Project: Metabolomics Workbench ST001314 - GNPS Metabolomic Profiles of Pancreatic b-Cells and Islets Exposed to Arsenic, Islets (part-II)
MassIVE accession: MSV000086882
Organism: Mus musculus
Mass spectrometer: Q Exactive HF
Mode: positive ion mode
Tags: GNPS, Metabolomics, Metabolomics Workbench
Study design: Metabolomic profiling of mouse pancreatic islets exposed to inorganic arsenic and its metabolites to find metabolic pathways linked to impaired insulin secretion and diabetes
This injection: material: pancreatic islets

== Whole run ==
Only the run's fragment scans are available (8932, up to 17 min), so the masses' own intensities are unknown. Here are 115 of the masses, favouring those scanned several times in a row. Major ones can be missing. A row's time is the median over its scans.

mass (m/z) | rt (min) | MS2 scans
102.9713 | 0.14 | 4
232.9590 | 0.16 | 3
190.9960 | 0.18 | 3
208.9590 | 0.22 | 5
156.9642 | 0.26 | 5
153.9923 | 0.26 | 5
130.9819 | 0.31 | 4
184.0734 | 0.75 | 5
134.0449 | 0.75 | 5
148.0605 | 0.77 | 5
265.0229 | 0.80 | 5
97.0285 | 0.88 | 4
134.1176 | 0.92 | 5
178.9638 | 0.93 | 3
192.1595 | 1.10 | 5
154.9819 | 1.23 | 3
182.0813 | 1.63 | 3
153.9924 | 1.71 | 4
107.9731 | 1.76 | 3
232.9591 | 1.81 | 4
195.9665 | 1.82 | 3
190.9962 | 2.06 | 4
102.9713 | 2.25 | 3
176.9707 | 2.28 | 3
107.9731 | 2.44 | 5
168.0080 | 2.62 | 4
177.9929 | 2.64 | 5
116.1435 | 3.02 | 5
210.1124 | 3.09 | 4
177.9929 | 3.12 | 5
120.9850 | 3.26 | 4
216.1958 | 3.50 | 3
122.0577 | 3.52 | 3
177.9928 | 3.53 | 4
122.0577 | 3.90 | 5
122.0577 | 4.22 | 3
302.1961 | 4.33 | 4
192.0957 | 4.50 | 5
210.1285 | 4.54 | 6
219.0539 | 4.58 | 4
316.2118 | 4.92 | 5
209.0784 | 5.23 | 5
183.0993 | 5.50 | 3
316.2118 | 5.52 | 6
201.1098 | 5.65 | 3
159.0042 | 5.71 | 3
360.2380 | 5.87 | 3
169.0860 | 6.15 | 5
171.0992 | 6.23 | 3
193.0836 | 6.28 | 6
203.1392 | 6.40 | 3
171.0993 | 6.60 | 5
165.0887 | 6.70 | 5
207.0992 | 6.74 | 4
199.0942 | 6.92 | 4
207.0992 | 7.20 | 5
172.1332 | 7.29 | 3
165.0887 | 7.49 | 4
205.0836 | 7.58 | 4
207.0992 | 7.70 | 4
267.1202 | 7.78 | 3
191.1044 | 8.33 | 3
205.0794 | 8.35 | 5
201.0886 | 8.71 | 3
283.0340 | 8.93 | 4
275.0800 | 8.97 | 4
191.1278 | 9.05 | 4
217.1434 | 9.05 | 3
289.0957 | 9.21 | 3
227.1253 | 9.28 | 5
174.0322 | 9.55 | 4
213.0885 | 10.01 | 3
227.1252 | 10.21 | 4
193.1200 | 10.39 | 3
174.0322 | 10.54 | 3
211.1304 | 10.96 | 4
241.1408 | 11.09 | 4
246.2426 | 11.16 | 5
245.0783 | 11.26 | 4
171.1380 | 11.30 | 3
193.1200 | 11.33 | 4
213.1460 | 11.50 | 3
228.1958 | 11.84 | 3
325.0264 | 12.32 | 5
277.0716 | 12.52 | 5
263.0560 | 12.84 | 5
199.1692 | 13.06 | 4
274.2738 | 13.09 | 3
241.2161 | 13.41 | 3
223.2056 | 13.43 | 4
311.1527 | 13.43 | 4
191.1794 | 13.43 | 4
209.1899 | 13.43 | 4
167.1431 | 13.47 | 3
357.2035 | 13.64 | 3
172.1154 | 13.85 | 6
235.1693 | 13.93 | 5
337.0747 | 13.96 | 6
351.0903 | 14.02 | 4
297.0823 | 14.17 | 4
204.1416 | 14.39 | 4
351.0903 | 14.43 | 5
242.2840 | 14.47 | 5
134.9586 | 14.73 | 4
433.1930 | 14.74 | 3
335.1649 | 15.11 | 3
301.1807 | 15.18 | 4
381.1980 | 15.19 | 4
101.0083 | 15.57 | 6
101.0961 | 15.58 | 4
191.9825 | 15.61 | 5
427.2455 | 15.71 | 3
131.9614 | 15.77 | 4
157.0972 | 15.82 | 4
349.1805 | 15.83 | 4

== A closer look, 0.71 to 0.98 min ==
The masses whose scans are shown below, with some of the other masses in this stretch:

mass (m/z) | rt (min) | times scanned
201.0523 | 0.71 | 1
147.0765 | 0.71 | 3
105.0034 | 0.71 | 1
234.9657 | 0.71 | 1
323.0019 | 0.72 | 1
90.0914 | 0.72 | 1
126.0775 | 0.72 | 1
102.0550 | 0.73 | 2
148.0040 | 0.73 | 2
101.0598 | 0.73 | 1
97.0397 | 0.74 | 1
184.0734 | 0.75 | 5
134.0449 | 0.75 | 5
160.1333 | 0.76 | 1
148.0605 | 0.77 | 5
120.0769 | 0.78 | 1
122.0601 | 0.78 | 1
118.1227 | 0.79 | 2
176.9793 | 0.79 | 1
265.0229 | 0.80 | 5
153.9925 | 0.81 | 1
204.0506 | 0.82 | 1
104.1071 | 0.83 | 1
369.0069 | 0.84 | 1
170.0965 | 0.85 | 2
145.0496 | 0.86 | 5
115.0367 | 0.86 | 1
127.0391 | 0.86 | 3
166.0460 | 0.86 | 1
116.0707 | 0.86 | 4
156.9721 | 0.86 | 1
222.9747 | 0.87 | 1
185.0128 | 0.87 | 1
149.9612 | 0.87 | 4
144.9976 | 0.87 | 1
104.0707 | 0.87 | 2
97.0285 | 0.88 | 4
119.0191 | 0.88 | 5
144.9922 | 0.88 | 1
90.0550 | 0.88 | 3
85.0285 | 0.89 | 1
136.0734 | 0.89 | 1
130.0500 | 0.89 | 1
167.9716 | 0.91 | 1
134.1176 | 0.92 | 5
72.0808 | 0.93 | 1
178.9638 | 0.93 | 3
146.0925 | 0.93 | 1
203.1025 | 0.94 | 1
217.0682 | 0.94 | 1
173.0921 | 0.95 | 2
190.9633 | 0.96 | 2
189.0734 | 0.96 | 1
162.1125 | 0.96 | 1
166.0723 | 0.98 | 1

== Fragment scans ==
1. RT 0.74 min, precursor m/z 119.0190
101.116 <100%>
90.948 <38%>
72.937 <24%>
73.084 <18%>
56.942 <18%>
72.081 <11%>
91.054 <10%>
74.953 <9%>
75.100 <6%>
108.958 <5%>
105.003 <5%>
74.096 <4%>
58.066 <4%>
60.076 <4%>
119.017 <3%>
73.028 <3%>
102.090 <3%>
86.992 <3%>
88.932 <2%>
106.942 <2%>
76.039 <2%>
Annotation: Likely inorganic or metal-containing ion. A better scan would help confirm this. (p = 0.78)

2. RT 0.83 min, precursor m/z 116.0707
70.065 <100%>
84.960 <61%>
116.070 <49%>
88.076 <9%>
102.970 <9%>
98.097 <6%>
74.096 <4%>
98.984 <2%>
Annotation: Likely formula C5H9NO2 ([M+H]+, ion C5H10NO2+). (p = 0.86).
Peak assignments:
  70.065 C4H8N+ (CH2O2 lost)
  88.076 C4H10NO+ (CO lost)
  116.070 C5H10NO2+ (precursor)
Candidates for C5H9NO2 [M+H]+, with the chance of each:
  Proline, O=C(O)C1CCCN1 (10%)
  something else (90%)

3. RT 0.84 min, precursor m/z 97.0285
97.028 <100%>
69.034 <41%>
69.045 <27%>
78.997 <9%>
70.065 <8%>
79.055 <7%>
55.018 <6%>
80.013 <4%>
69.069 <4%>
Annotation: Losses from the precursor: CO to 69.034, C2H2O to 55.018.

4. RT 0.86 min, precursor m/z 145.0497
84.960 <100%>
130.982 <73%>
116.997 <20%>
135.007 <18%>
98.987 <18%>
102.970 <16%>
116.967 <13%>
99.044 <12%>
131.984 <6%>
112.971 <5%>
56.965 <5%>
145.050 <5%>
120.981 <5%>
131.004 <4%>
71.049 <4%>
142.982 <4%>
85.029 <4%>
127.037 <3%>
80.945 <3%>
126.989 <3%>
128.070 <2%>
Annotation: Ion formula probably C6H9O4+. Much of the strong signal is not assigned to this ion.

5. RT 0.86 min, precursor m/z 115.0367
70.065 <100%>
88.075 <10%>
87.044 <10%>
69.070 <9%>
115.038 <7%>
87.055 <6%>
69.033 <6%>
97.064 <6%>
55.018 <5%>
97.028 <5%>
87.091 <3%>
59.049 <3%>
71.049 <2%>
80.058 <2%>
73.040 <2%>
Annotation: No confident match or formula.

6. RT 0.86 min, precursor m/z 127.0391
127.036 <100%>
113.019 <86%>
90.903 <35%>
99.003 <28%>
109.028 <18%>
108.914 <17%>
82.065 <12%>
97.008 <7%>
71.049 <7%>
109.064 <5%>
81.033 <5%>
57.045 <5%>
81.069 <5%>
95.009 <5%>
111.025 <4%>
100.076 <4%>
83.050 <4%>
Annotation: Losses from the precursor: H2O to 109.028.

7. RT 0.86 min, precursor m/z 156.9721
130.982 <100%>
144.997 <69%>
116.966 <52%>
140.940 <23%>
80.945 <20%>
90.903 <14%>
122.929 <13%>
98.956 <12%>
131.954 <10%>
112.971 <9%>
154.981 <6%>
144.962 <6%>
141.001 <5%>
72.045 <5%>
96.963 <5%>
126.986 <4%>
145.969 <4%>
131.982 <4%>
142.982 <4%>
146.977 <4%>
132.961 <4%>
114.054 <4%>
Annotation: Likely inorganic or metal-containing ion. (p = 0.80)

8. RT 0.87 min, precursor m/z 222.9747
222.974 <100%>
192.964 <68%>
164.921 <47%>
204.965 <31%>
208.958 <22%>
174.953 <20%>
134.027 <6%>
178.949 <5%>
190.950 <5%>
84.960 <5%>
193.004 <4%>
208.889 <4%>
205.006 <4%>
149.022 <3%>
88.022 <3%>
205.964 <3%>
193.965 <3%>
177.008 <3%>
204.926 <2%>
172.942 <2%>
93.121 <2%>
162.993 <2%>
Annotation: Likely inorganic or metal-containing ion. (p = 0.80)

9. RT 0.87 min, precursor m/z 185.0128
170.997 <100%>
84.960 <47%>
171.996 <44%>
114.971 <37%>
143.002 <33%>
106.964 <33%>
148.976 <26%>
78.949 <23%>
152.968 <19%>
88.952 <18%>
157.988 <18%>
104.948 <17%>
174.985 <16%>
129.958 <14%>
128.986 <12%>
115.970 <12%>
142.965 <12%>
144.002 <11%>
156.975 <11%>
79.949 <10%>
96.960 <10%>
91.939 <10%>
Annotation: Likely inorganic or metal-containing ion. (p = 0.80)

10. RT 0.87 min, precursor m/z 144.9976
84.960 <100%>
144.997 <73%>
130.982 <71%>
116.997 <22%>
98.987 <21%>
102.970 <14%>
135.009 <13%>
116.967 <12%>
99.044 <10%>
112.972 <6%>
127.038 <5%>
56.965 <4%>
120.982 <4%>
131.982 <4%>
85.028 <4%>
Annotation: Likely inorganic or metal-containing ion. (p = 0.80)

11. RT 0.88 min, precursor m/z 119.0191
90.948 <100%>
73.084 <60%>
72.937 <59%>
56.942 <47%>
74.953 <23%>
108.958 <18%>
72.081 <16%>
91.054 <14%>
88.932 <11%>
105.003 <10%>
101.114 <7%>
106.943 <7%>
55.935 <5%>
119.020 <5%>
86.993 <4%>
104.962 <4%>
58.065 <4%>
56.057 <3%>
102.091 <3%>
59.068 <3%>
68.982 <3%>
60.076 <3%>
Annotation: Likely inorganic or metal-containing ion. (p = 0.80)

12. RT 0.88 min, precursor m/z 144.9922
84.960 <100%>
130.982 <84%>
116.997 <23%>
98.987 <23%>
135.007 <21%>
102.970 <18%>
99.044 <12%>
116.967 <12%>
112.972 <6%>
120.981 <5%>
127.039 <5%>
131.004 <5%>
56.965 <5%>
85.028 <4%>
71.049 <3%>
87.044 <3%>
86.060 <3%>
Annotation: Likely inorganic or metal-containing ion. (p = 0.80)

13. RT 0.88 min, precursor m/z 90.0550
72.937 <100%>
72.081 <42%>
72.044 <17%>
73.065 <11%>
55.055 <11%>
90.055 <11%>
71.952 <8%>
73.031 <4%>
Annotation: Likely formula C3H7NO2 ([M+H]+, ion C3H8NO2+). Much of the strong signal is not assigned to this ion.

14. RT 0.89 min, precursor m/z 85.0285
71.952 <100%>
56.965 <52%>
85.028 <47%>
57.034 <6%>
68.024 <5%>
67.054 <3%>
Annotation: Composition C4H5O2+; not identified further. A better scan would help confirm this.

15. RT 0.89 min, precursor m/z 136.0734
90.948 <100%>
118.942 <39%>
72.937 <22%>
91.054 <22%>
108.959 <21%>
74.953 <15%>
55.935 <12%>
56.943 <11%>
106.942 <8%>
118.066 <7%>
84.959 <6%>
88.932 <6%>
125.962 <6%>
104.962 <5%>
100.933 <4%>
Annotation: Likely inorganic or metal-containing ion. (p = 0.80)

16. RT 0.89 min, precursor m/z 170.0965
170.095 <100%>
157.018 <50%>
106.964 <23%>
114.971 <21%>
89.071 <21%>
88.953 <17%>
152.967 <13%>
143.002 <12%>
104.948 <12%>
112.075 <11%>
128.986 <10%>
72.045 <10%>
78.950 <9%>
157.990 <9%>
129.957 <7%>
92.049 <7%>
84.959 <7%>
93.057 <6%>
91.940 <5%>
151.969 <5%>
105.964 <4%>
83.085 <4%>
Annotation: Ion formula probably C12H12N+. Much of the strong signal is not assigned to this ion.

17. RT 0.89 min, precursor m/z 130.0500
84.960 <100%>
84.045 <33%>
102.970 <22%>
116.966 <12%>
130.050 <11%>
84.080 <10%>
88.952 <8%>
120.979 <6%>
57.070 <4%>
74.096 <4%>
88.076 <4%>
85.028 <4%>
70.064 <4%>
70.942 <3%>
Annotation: Composition C5H8NO3+; not identified further. Much of the strong signal is not assigned to this ion.

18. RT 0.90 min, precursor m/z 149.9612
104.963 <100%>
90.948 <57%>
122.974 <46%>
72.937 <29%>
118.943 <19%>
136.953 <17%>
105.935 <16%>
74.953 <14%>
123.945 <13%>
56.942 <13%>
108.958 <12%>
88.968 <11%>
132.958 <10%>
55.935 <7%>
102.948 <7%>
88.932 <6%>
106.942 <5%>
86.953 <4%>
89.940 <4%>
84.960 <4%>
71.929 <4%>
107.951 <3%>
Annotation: Likely inorganic or metal-containing ion. (p = 0.80)

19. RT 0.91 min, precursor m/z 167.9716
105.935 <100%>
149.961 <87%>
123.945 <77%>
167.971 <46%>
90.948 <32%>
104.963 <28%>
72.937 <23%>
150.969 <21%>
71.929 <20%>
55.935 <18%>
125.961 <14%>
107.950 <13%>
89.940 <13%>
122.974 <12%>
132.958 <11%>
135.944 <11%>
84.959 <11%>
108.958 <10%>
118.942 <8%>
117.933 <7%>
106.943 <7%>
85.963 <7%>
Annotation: Likely inorganic or metal-containing ion. (p = 0.80)

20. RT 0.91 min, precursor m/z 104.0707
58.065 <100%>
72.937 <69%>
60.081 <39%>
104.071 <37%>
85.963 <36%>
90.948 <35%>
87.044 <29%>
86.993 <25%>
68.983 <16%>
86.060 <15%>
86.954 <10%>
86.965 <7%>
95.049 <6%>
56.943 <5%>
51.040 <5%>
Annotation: Likely formula C4H9NO2 ([M+H]+, ion C4H10NO2+).

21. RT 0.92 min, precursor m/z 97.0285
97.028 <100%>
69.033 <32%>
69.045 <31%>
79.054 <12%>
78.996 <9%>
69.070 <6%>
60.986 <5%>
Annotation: [M+H]+ of C5H4O2; best candidate, uncertain: Furfural, O=Cc1ccco1.

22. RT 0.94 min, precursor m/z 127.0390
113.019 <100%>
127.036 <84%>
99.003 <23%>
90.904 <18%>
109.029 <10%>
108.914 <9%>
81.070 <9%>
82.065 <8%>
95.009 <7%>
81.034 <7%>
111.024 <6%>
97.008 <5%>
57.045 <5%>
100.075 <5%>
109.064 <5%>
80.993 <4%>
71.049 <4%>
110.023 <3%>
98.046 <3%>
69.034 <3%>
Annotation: Losses from the precursor: H2O to 109.029.

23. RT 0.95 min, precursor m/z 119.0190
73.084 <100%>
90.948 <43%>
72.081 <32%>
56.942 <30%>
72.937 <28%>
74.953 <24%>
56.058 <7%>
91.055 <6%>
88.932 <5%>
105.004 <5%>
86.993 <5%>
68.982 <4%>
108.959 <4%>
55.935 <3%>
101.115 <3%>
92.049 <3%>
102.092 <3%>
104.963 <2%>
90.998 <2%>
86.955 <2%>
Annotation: Likely inorganic or metal-containing ion. A better scan would help confirm this. (p = 0.78)

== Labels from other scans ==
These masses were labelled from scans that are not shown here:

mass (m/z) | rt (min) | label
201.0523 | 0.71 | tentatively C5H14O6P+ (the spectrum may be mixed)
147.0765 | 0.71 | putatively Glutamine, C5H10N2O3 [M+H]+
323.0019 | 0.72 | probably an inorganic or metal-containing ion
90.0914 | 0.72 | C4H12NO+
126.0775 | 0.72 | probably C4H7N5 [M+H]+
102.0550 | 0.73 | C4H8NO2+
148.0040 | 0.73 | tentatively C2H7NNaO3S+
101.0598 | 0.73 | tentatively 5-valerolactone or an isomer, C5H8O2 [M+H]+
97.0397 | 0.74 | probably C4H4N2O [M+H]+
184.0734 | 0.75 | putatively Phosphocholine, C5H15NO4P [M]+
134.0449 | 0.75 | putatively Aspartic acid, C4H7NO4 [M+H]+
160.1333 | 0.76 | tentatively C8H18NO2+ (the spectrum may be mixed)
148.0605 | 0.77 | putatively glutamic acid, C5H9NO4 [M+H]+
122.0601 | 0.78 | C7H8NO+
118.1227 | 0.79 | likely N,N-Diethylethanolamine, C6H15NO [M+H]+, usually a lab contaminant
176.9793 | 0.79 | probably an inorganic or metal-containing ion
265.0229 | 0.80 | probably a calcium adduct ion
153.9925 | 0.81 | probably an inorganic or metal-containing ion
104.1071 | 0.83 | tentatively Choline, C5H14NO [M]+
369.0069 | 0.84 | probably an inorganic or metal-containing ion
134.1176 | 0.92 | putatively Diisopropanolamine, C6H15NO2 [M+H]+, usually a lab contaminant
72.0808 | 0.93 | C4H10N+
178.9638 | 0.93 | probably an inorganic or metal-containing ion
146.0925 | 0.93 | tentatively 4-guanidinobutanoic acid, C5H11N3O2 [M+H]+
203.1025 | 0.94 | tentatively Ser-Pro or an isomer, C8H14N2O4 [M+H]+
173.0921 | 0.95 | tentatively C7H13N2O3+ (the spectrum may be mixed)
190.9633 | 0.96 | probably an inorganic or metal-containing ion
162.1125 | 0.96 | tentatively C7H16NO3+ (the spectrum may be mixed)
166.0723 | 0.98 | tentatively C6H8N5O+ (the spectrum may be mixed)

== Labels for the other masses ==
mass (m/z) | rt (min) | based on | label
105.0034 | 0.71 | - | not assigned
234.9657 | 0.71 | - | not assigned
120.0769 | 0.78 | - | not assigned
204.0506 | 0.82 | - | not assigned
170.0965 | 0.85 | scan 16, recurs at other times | tentatively C12H12N+ (the spectrum may be mixed) (perhaps background, or a peak's tail)
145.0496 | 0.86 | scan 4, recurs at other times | tentatively C6H9O4+ (the spectrum may be mixed) (perhaps background, or a peak's tail)
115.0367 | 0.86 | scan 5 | not assigned
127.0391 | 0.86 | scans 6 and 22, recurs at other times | not assigned (perhaps background, or a peak's tail)
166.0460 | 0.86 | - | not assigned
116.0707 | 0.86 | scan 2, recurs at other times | probably C5H9NO2 [M+H]+ (perhaps background, or a peak's tail)
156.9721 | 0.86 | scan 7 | probably an inorganic or metal-containing ion
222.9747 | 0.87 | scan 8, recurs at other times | probably an inorganic or metal-containing ion (perhaps background, or a peak's tail)
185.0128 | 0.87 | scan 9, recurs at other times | probably an inorganic or metal-containing ion (perhaps background, or a peak's tail)
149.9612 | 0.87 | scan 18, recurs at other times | probably an inorganic or metal-containing ion (perhaps background, or a peak's tail)
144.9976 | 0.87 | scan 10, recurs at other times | probably an inorganic or metal-containing ion (perhaps background, or a peak's tail)
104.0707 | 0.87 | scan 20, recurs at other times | probably C4H9NO2 [M+H]+ (perhaps background, or a peak's tail)
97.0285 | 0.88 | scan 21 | tentatively Furfural, C5H4O2 [M+H]+
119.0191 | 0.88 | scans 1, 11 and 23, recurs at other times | probably an inorganic or metal-containing ion (perhaps background, or a peak's tail)
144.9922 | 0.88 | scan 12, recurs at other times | probably an inorganic or metal-containing ion (perhaps background, or a peak's tail)
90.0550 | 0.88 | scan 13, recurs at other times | probably C3H7NO2 [M+H]+ (the spectrum may be mixed) (perhaps background, or a peak's tail)
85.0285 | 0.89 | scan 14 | probably C4H5O2+
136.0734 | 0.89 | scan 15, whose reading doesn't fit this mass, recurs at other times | not assigned (perhaps background, or a peak's tail)
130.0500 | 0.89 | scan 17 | probably C5H8NO3+ (the spectrum may be mixed)
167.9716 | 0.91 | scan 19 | probably an inorganic or metal-containing ion
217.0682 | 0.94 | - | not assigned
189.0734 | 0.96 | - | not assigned